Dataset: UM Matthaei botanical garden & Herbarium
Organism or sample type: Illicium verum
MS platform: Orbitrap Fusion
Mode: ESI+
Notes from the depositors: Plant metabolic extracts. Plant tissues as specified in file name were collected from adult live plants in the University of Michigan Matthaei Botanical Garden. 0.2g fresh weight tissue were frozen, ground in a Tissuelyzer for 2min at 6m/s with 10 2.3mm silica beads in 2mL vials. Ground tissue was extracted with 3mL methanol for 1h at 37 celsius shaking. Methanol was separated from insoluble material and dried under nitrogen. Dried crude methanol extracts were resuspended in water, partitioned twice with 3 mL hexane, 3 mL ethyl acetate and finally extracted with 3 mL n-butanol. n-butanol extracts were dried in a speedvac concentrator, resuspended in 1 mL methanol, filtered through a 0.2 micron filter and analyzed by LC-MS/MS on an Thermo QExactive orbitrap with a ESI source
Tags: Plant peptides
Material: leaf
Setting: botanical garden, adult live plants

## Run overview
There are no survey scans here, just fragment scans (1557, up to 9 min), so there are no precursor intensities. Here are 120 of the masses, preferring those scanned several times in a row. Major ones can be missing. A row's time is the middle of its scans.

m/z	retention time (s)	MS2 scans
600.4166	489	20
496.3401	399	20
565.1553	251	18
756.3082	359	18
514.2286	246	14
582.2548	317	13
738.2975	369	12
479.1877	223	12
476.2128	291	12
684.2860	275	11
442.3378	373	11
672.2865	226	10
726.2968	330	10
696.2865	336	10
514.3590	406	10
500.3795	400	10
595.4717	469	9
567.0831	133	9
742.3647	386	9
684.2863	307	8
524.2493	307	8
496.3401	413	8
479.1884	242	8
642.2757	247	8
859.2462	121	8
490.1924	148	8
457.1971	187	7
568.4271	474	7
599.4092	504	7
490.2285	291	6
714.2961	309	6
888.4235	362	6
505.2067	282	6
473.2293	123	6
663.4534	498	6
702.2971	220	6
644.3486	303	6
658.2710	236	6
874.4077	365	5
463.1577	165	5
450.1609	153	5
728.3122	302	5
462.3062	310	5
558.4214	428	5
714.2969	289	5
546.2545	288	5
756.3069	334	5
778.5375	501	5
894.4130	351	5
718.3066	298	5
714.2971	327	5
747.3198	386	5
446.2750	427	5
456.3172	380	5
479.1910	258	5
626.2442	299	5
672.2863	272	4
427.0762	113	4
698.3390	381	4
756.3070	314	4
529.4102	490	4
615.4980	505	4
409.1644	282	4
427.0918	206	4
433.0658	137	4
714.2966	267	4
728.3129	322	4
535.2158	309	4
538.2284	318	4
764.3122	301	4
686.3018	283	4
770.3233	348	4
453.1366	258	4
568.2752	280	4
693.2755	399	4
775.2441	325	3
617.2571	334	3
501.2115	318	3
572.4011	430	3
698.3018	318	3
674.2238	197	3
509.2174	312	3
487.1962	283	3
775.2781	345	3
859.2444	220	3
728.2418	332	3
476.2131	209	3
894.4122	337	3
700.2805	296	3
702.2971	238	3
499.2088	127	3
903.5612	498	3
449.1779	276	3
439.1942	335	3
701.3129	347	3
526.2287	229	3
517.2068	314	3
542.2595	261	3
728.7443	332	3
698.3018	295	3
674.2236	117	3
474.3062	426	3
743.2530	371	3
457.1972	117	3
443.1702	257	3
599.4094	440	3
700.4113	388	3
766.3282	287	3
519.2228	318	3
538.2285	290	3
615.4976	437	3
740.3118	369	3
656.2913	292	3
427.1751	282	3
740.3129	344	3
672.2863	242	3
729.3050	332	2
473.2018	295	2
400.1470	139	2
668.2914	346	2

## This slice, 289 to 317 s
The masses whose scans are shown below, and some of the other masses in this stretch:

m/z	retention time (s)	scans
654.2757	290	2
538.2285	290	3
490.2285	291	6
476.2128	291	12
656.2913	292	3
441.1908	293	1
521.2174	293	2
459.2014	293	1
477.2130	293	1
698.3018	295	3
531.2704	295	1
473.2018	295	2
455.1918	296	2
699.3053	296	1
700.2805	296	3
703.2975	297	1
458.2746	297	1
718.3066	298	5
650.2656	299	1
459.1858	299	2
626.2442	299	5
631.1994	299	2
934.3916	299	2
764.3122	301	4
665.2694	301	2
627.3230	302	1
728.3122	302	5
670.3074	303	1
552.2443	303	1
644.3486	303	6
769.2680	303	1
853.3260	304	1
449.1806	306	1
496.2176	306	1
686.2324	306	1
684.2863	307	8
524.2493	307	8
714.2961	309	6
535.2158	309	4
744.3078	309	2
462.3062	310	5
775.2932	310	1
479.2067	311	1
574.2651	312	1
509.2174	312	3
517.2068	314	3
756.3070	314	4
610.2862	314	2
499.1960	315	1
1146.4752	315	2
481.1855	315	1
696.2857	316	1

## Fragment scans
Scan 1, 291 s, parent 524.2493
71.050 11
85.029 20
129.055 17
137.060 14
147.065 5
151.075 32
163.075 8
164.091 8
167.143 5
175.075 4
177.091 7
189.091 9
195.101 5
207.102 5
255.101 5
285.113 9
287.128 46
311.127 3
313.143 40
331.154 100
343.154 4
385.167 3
Level 3: C26H34O10 | [M+NH4]+ | Icariside E4 or isomer | COc1cc(C2Oc3c(OC)cc(CCCO)cc3C2CO)ccc1OC1OC(C)C(O)C(O)C1O.
Annotated peaks:
71.050: C4H7O+
85.029: C4H5O2+
129.055: C6H9O3+
147.065: C6H11O4+
151.075: C9H11O2+
163.075: C10H11O2+
164.091: C6H14NO4+
175.075: C11H11O2+
177.091: C11H13O2+
195.101: C11H15O3+
287.128: C17H19O4+
313.143: C19H21O4+
331.154: C19H23O5+ loss of C7H15NO5
343.154: C20H23O5+ loss of C6H15NO5

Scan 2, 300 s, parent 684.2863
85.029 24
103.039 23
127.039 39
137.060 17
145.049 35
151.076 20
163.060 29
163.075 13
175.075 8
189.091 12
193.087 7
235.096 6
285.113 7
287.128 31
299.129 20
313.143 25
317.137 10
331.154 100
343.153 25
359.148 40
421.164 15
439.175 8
C32H46NO15+; most likely C32H42O15 as [M+NH4]+. No structure assigned. (p = 0.82).
Annotated peaks:
85.029: C4H5O2+
103.039: C4H7O3+
127.039: C6H7O3+
145.049: C6H9O4+
151.076: C9H11O2+
163.060: C6H11O5+
163.075: C10H11O2+
175.075: C11H11O2+
189.091: C12H13O2+
193.087: C11H13O3+
235.096: C13H15O4+
285.113: C17H17O4+
287.128: C17H19O4+
299.129: C18H19O4+
313.143: C19H21O4+
317.137: C18H21O5+
331.154: C19H23O5+
343.153: C20H23O5+
359.148: C20H23O6+

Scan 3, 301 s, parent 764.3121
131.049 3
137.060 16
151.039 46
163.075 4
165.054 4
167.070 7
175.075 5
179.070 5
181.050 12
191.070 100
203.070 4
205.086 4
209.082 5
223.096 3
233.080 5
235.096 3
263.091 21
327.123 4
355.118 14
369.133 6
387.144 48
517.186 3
[M+NH4]+ of C37H46O16; a weak lead is COc1cc(C2OC(c3cc(OC)c(OC(CO)C(O)c4ccc(OC5OC(CO)C(O)C(O)C5O)c(OC)c4)c(OC)c3)C3COCC23)ccc1O or something close to it. (p = 0.52).
Annotated peaks:
151.039: C8H7O3+
163.075: C10H11O2+
167.070: C9H11O3+
175.075: C11H11O2+
179.070: C10H11O3+
181.050: C9H9O4+
191.070: C11H11O3+
203.070: C12H11O3+
209.082: C11H13O4+
233.080: C13H13O4+
263.091: C14H15O5+
327.123: C19H19O5+
355.118: C20H19O6+
369.133: C21H21O6+
387.144: C21H23O7+

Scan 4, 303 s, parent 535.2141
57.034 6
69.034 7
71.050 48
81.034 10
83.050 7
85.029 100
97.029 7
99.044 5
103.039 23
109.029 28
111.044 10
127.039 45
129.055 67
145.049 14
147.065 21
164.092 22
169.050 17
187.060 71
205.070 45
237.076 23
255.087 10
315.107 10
Tentative composition C27H35O11+. This scan alone may not settle the call. (p = 0.86).
Annotated peaks:
57.034: C3H5O+
69.034: C4H5O+
71.050: C4H7O+
81.034: C5H5O+
83.050: C5H7O+
85.029: C4H5O2+
97.029: C5H5O2+
99.044: C5H7O2+
103.039: C4H7O3+
109.029: C6H5O2+
111.044: C6H7O2+
127.039: C6H7O3+
129.055: C6H9O3+
145.049: C6H9O4+
147.065: C6H11O4+
169.050: C8H9O4+
187.060: C8H11O5+
205.070: C8H13O6+
237.076: C12H13O5+
255.087: C12H15O6+
315.107: C14H19O8+

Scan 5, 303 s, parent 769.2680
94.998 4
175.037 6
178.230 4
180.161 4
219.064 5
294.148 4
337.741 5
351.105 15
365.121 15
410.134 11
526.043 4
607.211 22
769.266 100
Elutes with scan 3, and together they fit one molecule, C37H46O16, as [M+NH4]+ there and [M+Na]+ here. That would make the ion C37H46NaO16+.
Possible structures for C37H46O16 [M+Na]+ (probability):
COc1cc(C2OCC3C(c4cc(OC)c(OC(CO)C(O)c5ccc(OC6OC(CO)C(O)C(O)C6O)c(OC)c5)c(OC)c4)OCC23)ccc1O (in silico) (0.14)
COc1cc(C2OC(c3cc(OC)c(OC(CO)C(O)c4ccc(OC5OC(CO)C(O)C(O)C5O)c(OC)c4)c(OC)c3)C3COCC23)ccc1O (0.04)
other (0.82)
Annotated peaks:
175.037: C8H8NaO3+
219.064: C10H12NaO4+
294.148: C16H22O5+•
351.105: C15H20NaO8+
365.121: C16H22NaO8+
769.266: precursor

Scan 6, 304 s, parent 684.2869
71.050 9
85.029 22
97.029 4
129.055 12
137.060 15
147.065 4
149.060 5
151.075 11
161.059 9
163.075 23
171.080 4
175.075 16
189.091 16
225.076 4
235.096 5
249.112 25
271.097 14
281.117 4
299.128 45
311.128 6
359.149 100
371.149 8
C32H46NO15+; most likely C32H42O15 as [M+NH4]+. No structure assigned. (p = 0.99).
Annotated peaks:
71.050: C4H7O+
85.029: C4H5O2+
97.029: C5H5O2+
129.055: C6H9O3+
149.060: C9H9O2+
151.075: C9H11O2+
161.059: C10H9O2+
163.075: C10H11O2+
171.080: C12H11O+
175.075: C11H11O2+
189.091: C12H13O2+
235.096: C13H15O4+
249.112: C14H17O4+
271.097: C16H15O4+
299.128: C18H19O4+
311.128: C19H19O4+
359.149: C20H23O6+
371.149: C21H23O6+

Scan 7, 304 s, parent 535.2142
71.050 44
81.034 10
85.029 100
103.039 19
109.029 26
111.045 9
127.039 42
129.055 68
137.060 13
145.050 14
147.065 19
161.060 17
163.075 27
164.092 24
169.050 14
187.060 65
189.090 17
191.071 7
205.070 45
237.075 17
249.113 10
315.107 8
Tentative composition C27H35O11+. This scan alone may not settle the call. (p = 0.88).
Annotated peaks:
71.050: C4H7O+
81.034: C5H5O+
85.029: C4H5O2+
103.039: C4H7O3+
109.029: C6H5O2+
111.045: C6H7O2+
127.039: C6H7O3+
129.055: C6H9O3+
145.050: C6H9O4+
147.065: C6H11O4+
161.060: C10H9O2+
163.075: C10H11O2+
169.050: C8H9O4+
187.060: C8H11O5+
189.090: C12H13O2+
191.071: C11H11O3+
205.070: C8H13O6+
237.075: C12H13O5+
249.113: C14H17O4+
315.107: C14H19O8+

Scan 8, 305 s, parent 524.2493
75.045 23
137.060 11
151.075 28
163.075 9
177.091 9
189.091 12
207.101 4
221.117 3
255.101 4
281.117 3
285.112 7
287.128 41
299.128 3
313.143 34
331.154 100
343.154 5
Tentative: Icariside E4 (C26H34O10, [M+NH4]+), COc1cc(C2Oc3c(OC)cc(CCCO)cc3C2CO)ccc1OC1OC(C)C(O)C(O)C1O, or a close isomer.
Annotated peaks:
151.075: C9H11O2+
163.075: C10H11O2+
177.091: C11H13O2+
221.117: C13H17O3+
287.128: C17H19O4+
313.143: C19H21O4+
331.154: C19H23O5+ loss of C7H15NO5
343.154: C20H23O5+ loss of C6H15NO5

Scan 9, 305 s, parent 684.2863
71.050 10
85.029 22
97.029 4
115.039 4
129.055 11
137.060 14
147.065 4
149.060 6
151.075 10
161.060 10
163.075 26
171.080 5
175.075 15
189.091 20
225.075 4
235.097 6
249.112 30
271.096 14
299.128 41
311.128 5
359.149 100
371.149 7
C32H46NO15+; most likely C32H42O15 as [M+NH4]+. No structure assigned. (p = 0.99).
Annotated peaks:
71.050: C4H7O+
85.029: C4H5O2+
129.055: C6H9O3+
147.065: C6H11O4+
149.060: C9H9O2+
151.075: C9H11O2+
161.060: C10H9O2+
163.075: C10H11O2+
171.080: C12H11O+
175.075: C11H11O2+
189.091: C12H13O2+
225.075: C11H13O5+
235.097: C13H15O4+
249.112: C14H17O4+
271.096: C16H15O4+
299.128: C18H19O4+
311.128: C19H19O4+
359.149: C20H23O6+
371.149: C21H23O6+

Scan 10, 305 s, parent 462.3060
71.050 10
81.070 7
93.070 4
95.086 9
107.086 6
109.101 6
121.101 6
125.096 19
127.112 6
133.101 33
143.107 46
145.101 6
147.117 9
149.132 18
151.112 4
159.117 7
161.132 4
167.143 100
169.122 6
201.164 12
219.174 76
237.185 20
C23H44NO8+; most likely C23H40O8 as [M+NH4]+. No structure assigned. (p = 0.81).
Annotated peaks:
71.050: C4H7O+
81.070: C6H9+
93.070: C7H9+
95.086: C7H11+
107.086: C8H11+
109.101: C8H13+
121.101: C9H13+
125.096: C8H13O+
127.112: C8H15O+
133.101: C10H13+
143.107: C8H15O2+
145.101: C11H13+
147.117: C11H15+
149.132: C11H17+
159.117: C12H15+
161.132: C12H17+
167.143: C11H19O+
169.122: C10H17O2+
201.164: C15H21+
219.174: C15H23O+
237.185: C15H25O2+

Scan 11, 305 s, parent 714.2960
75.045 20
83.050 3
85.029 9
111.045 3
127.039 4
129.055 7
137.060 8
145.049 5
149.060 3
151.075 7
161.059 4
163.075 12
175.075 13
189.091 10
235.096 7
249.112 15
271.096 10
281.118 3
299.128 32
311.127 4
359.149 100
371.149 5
C33H48NO16+; most likely C33H44O16 as [M+NH4]+. No structure assigned. (p = 0.97). Likely class: 2-arylbenzofuran flavonoids.
Annotated peaks:
75.045: C3H7O2+
85.029: C4H5O2+
129.055: C6H9O3+
145.049: C6H9O4+
151.075: C9H11O2+
163.075: C10H11O2+
175.075: C11H11O2+
189.091: C12H13O2+
235.096: C13H15O4+
249.112: C14H17O4+
271.096: C16H15O4+
299.128: C18H19O4+
359.149: C20H23O6+
371.149: C21H23O6+

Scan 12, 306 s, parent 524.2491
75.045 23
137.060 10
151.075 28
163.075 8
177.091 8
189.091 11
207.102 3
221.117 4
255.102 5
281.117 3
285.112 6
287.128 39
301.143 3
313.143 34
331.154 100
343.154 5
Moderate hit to Icariside E4, COc1cc(C2Oc3c(OC)cc(CCCO)cc3C2CO)ccc1OC1OC(C)C(O)C(O)C1O; C26H34O10 as [M+NH4]+. The formula is firmer than the structure.
Annotated peaks:
151.075: C9H11O2+
163.075: C10H11O2+
177.091: C11H13O2+
207.102: C12H15O3+
221.117: C13H17O3+
287.128: C17H19O4+
313.143: C19H21O4+
331.154: C19H23O5+ loss of C7H15NO5
343.154: C20H23O5+ loss of C6H15NO5

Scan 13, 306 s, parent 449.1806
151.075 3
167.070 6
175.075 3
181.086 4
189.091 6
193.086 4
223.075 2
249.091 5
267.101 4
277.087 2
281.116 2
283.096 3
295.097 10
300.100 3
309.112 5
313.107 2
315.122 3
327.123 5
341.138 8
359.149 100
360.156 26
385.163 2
C23H29O9+; most likely C23H28O9 as [M+H]+. No structure assigned. (p = 0.91).
Annotated peaks:
167.070: C9H11O3+
181.086: C10H13O3+
189.091: C12H13O2+
193.086: C11H13O3+
267.101: C17H15O3+ loss of C6H14O6
327.123: C19H19O5+ loss of C4H10O4
341.138: C20H21O5+ loss of C3H8O4
359.149: C20H23O6+ loss of C3H6O3
360.156: C20H24O6+•

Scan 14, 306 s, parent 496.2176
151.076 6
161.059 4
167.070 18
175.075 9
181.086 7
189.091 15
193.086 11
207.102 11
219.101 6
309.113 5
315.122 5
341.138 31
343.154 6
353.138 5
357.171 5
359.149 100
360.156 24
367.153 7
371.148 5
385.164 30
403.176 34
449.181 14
C24H34NO10+; most likely C24H30O10 as [M+NH4]+. No structure assigned. (p = 0.99).
Annotated peaks:
151.076: C9H11O2+
161.059: C10H9O2+
167.070: C9H11O3+
175.075: C11H11O2+
181.086: C10H13O3+
189.091: C12H13O2+
193.086: C11H13O3+
207.102: C12H15O3+
219.101: C13H15O3+
315.122: C18H19O5+ loss of C6H15NO5
343.154: C20H23O5+ loss of C4H11NO5
353.138: C21H21O5+
357.171: C21H25O5+ loss of C3H9NO5
359.149: C20H23O6+ loss of C4H11NO4
360.156: C20H24O6+•
367.153: C22H23O5+
371.148: C21H23O6+
385.164: C22H25O6+
403.176: C22H27O7+ loss of C2H7NO3
449.181: C23H29O9+ loss of CH5NO

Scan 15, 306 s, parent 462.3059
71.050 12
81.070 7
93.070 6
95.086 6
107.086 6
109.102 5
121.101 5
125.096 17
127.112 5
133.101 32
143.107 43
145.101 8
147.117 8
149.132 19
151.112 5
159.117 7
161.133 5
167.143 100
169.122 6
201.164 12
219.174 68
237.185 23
C23H44NO8+; most likely C23H40O8 as [M+NH4]+. No structure assigned. (p = 0.81).
Annotated peaks:
71.050: C4H7O+
81.070: C6H9+
93.070: C7H9+
95.086: C7H11+
107.086: C8H11+
109.102: C8H13+
121.101: C9H13+
125.096: C8H13O+
127.112: C8H15O+
133.101: C10H13+
143.107: C8H15O2+
145.101: C11H13+
147.117: C11H15+
149.132: C11H17+
151.112: C10H15O+
159.117: C12H15+
161.133: C12H17+
167.143: C11H19O+
169.122: C10H17O2+
201.164: C15H21+
219.174: C15H23O+
237.185: C15H25O2+

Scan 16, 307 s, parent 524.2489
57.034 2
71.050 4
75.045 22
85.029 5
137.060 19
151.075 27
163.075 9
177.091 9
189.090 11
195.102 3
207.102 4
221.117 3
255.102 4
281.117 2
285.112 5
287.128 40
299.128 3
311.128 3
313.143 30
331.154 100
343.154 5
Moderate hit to Icariside E4, COc1cc(C2Oc3c(OC)cc(CCCO)cc3C2CO)ccc1OC1OC(C)C(O)C(O)C1O; C26H34O10 as [M+NH4]+. The formula is firmer than the structure.
Annotated peaks:
71.050: C4H7O+
85.029: C4H5O2+
151.075: C9H11O2+
163.075: C10H11O2+
177.091: C11H13O2+
195.102: C11H15O3+
221.117: C13H17O3+
287.128: C17H19O4+
313.143: C19H21O4+
331.154: C19H23O5+ loss of C7H15NO5
343.154: C20H23O5+ loss of C6H15NO5

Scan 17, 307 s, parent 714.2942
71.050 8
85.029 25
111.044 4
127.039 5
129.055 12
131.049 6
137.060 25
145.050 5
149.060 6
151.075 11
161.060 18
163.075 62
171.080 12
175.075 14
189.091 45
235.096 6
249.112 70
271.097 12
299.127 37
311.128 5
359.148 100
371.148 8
C33H48NO16+; most likely C33H44O16 as [M+NH4]+. No structure assigned. (p = 0.99).
Annotated peaks:
71.050: C4H7O+
85.029: C4H5O2+
111.044: C6H7O2+
127.039: C6H7O3+
129.055: C6H9O3+
131.049: C9H7O+
145.050: C6H9O4+
149.060: C9H9O2+
151.075: C9H11O2+
161.060: C10H9O2+
163.075: C10H11O2+
171.080: C12H11O+
175.075: C11H11O2+
189.091: C12H13O2+
235.096: C13H15O4+
249.112: C14H17O4+
271.097: C16H15O4+
299.127: C18H19O4+
311.128: C19H19O4+
359.148: C20H23O6+
371.148: C21H23O6+

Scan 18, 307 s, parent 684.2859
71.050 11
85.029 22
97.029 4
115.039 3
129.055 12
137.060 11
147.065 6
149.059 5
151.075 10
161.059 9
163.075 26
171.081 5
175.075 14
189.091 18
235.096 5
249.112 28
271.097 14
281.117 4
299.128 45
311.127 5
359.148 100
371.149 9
C32H46NO15+; most likely C32H42O15 as [M+NH4]+. No structure assigned. (p = 0.99).
Annotated peaks:
71.050: C4H7O+
85.029: C4H5O2+
97.029: C5H5O2+
129.055: C6H9O3+
147.065: C6H11O4+
149.059: C9H9O2+
151.075: C9H11O2+
161.059: C10H9O2+
163.075: C10H11O2+
171.081: C12H11O+
175.075: C11H11O2+
189.091: C12H13O2+
235.096: C13H15O4+
249.112: C14H17O4+
271.097: C16H15O4+
281.117: C18H17O3+
299.128: C18H19O4+
311.127: C19H19O4+
359.148: C20H23O6+
371.149: C21H23O6+

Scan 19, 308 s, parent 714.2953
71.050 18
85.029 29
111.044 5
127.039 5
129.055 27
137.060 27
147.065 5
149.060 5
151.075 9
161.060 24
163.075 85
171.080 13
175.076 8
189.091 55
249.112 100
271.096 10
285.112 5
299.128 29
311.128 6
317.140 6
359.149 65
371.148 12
C33H48NO16+; most likely C33H44O16 as [M+NH4]+. No structure assigned. (p = 0.99).
Annotated peaks:
71.050: C4H7O+
85.029: C4H5O2+
111.044: C6H7O2+
127.039: C6H7O3+
129.055: C6H9O3+
147.065: C6H11O4+
149.060: C9H9O2+
151.075: C9H11O2+
161.060: C10H9O2+
163.075: C10H11O2+
171.080: C12H11O+
175.076: C11H11O2+
189.091: C12H13O2+
249.112: C14H17O4+
271.096: C16H15O4+
285.112: C17H17O4+
299.128: C18H19O4+
311.128: C19H19O4+
317.140: C18H21O5+
359.149: C20H23O6+
371.148: C21H23O6+

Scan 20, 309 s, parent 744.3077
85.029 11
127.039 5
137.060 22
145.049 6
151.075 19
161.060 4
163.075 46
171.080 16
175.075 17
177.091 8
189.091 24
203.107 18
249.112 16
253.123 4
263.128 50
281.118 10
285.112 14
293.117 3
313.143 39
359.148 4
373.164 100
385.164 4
Tentative composition C34H50NO17+. (p = 0.51).
Annotated peaks:
85.029: C4H5O2+
127.039: C6H7O3+
145.049: C6H9O4+
151.075: C9H11O2+
161.060: C10H9O2+
163.075: C10H11O2+
171.080: C12H11O+
175.075: C11H11O2+
177.091: C11H13O2+
189.091: C12H13O2+
203.107: C13H15O2+
249.112: C14H17O4+
263.128: C15H19O4+
281.118: C18H17O3+
285.112: C17H17O4+
313.143: C19H21O4+
359.148: C20H23O6+
373.164: C21H25O6+

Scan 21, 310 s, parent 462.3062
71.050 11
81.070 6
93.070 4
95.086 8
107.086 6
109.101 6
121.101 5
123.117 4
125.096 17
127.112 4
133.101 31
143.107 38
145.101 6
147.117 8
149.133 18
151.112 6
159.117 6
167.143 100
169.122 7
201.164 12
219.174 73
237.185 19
C23H44NO8+; most likely C23H40O8 as [M+NH4]+. No structure assigned. (p = 0.81).
Annotated peaks:
71.050: C4H7O+
81.070: C6H9+
93.070: C7H9+
95.086: C7H11+
107.086: C8H11+
109.101: C8H13+
121.101: C9H13+
125.096: C8H13O+
127.112: C8H15O+
133.101: C10H13+
143.107: C8H15O2+
145.101: C11H13+
147.117: C11H15+
149.133: C11H17+
151.112: C10H15O+
159.117: C12H15+
167.143: C11H19O+
169.122: C10H17O2+
201.164: C15H21+
219.174: C15H23O+
237.185: C15H25O2+

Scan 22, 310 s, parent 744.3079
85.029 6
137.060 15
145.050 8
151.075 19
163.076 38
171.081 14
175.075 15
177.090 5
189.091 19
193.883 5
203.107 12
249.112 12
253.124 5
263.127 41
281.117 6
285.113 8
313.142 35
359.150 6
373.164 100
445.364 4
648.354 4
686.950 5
Tentative composition C34H50NO17+. (p = 0.51).
Annotated peaks:
85.029: C4H5O2+
145.050: C6H9O4+
151.075: C9H11O2+
163.076: C10H11O2+
171.081: C12H11O+
175.075: C11H11O2+
177.090: C11H13O2+
189.091: C12H13O2+
203.107: C13H15O2+
249.112: C14H17O4+
253.124: C17H17O2+
263.127: C15H19O4+
281.117: C18H17O3+
285.113: C17H17O4+
313.142: C19H21O4+
359.150: C20H23O6+
373.164: C21H25O6+

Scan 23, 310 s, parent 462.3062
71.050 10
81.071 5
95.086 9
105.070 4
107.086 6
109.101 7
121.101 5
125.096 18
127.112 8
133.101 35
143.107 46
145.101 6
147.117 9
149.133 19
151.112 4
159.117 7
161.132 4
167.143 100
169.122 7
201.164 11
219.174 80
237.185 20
C23H44NO8+; most likely C23H40O8 as [M+NH4]+. No structure assigned. (p = 0.81).
Annotated peaks:
71.050: C4H7O+
81.071: C6H9+
95.086: C7H11+
107.086: C8H11+
109.101: C8H13+
121.101: C9H13+
125.096: C8H13O+
127.112: C8H15O+
133.101: C10H13+
143.107: C8H15O2+
145.101: C11H13+
147.117: C11H15+
149.133: C11H17+
151.112: C10H15O+
159.117: C12H15+
161.132: C12H17+
167.143: C11H19O+
169.122: C10H17O2+
201.164: C15H21+
219.174: C15H23O+
237.185: C15H25O2+

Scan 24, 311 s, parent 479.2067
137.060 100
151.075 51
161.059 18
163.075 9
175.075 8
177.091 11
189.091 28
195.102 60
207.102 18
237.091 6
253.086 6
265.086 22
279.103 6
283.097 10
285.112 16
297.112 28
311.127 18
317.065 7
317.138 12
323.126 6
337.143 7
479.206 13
Tentative composition C28H31O7+. (p = 0.81).
Annotated peaks:
151.075: C9H11O2+
161.059: C10H9O2+
163.075: C10H11O2+
175.075: C11H11O2+
177.091: C11H13O2+
189.091: C12H13O2+
195.102: C11H15O3+
207.102: C12H15O3+
237.091: C16H13O2+
253.086: C16H13O3+
265.086: C17H13O3+
279.103: C18H15O3+
283.097: C17H15O4+ loss of C11H16O3
285.112: C17H17O4+ loss of C11H14O3
297.112: C18H17O4+ loss of C10H14O3
311.127: C19H19O4+ loss of C9H12O3
317.065: C16H13O7+ loss of C12H18
317.138: C18H21O5+ loss of C10H10O2
337.143: C21H21O4+ loss of C7H10O3
479.206: precursor

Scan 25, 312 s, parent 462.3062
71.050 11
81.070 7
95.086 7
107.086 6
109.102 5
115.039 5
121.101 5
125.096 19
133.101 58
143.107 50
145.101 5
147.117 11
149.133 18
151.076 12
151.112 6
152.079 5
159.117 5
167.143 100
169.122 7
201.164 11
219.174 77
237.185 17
C23H44NO8+; most likely C23H40O8 as [M+NH4]+. No structure assigned. (p = 0.81).
Annotated peaks:
71.050: C4H7O+
81.070: C6H9+
95.086: C7H11+
107.086: C8H11+
109.102: C8H13+
115.039: C5H7O3+
121.101: C9H13+
125.096: C8H13O+
133.101: C10H13+
143.107: C8H15O2+
145.101: C11H13+
147.117: C11H15+
149.133: C11H17+
151.076: C9H11O2+
151.112: C10H15O+
159.117: C12H15+
167.143: C11H19O+
169.122: C10H17O2+
201.164: C15H21+
219.174: C15H23O+
237.185: C15H25O2+

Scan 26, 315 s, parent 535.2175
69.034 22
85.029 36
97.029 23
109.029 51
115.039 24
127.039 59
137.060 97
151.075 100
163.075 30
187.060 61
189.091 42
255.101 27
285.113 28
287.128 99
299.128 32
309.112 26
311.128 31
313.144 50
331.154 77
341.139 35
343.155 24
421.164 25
The ion is C27H35O11+. (p = 0.98).
Annotated peaks:
69.034: C4H5O+
85.029: C4H5O2+
97.029: C5H5O2+
109.029: C6H5O2+
115.039: C5H7O3+
127.039: C6H7O3+
151.075: C9H11O2+
163.075: C10H11O2+
187.060: C8H11O5+
189.091: C12H13O2+
255.101: C16H15O3+
285.113: C17H17O4+
287.128: C17H19O4+
299.128: C18H19O4+
309.112: C19H17O4+
311.128: C19H19O4+
313.144: C19H21O4+
331.154: C19H23O5+
341.139: C20H21O5+ loss of C7H14O6
343.155: C20H23O5+ loss of C7H12O6
421.164: C25H25O6+

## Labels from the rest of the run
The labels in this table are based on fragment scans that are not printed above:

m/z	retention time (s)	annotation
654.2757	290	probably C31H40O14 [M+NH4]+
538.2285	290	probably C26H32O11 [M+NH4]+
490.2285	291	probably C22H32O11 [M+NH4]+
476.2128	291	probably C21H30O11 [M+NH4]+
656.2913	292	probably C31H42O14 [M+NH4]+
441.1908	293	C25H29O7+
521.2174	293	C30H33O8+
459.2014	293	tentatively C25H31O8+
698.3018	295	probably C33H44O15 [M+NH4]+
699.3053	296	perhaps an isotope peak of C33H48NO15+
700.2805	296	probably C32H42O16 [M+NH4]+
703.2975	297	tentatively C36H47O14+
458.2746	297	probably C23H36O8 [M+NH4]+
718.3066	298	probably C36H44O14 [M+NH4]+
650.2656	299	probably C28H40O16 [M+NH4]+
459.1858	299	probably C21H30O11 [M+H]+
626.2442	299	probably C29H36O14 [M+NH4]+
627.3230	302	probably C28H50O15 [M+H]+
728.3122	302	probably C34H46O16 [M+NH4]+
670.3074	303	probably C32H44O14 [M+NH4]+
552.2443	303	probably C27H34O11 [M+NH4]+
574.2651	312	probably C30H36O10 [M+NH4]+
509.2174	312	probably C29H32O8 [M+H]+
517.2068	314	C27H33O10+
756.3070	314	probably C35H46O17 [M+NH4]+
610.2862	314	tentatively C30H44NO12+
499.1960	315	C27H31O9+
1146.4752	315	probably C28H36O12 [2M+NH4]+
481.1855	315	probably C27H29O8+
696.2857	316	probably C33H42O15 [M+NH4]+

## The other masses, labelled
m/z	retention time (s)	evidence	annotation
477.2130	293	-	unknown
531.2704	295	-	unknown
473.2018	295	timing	probably [M+H]+ of the molecule that gives 490.2285 (C22H32O11)
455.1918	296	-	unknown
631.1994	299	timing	probably [M+Na]+ of the molecule that gives 626.2442 (C29H36O14)
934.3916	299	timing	probably [2M+NH4]+ of the molecule that gives 459.1858 (C21H30O11)
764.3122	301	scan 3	tentatively COc1cc(C2OC(c3cc(OC)c(OC(CO)C(O)c4ccc(OC5OC(CO)C(O)C(O)C5O)c(OC)c4)c(OC)c3)C3COCC23)ccc1O or an isomer, C37H46O16 [M+NH4]+
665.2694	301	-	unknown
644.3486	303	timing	probably [M+NH4]+ of the molecule that gives 627.3230 (C28H50O15)
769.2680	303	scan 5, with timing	probably [M+Na]+ of the molecule that gives 764.3122 (C37H46O16)
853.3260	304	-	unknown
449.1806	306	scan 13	probably C23H28O9 [M+H]+
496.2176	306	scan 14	probably C24H30O10 [M+NH4]+
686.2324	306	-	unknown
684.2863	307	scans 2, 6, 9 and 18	probably C32H42O15 [M+NH4]+
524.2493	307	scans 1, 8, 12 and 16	tentatively Icariside E4 or an isomer, C26H34O10 [M+NH4]+
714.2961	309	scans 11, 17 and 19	probably C33H44O16 [M+NH4]+
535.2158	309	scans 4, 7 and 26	tentatively C27H35O11+
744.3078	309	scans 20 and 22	tentatively C34H50NO17+
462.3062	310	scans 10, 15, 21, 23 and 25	probably C23H40O8 [M+NH4]+
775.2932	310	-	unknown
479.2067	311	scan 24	tentatively C28H31O7+

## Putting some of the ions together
- At 291 s, 2 masses probably come from one molecule, C22H32O11: 490.2285 [M+NH4]+ and 473.2018 [M+H]+.
- At 299 s, 2 masses probably come from one molecule, C21H30O11: 459.1858 [M+H]+ and 934.3916 [2M+NH4]+.
- At 299 s, 2 masses probably come from one molecule, C29H36O14: 626.2442 [M+NH4]+ and 631.1994 [M+Na]+.
- At 301 s, 2 masses probably come from one molecule, tentatively COc1cc(C2OC(c3cc(OC)c(OC(CO)C(O)c4ccc(OC5OC(CO)C(O)C(O)C5O)c(OC)c4)c(OC)c3)C3COCC23)ccc1O or an isomer (C37H46O16): 764.3122 [M+NH4]+ and 769.2680 [M+Na]+.
- At 302 s, 2 masses probably come from one molecule, C28H50O15: 627.3230 [M+H]+ and 644.3486 [M+NH4]+.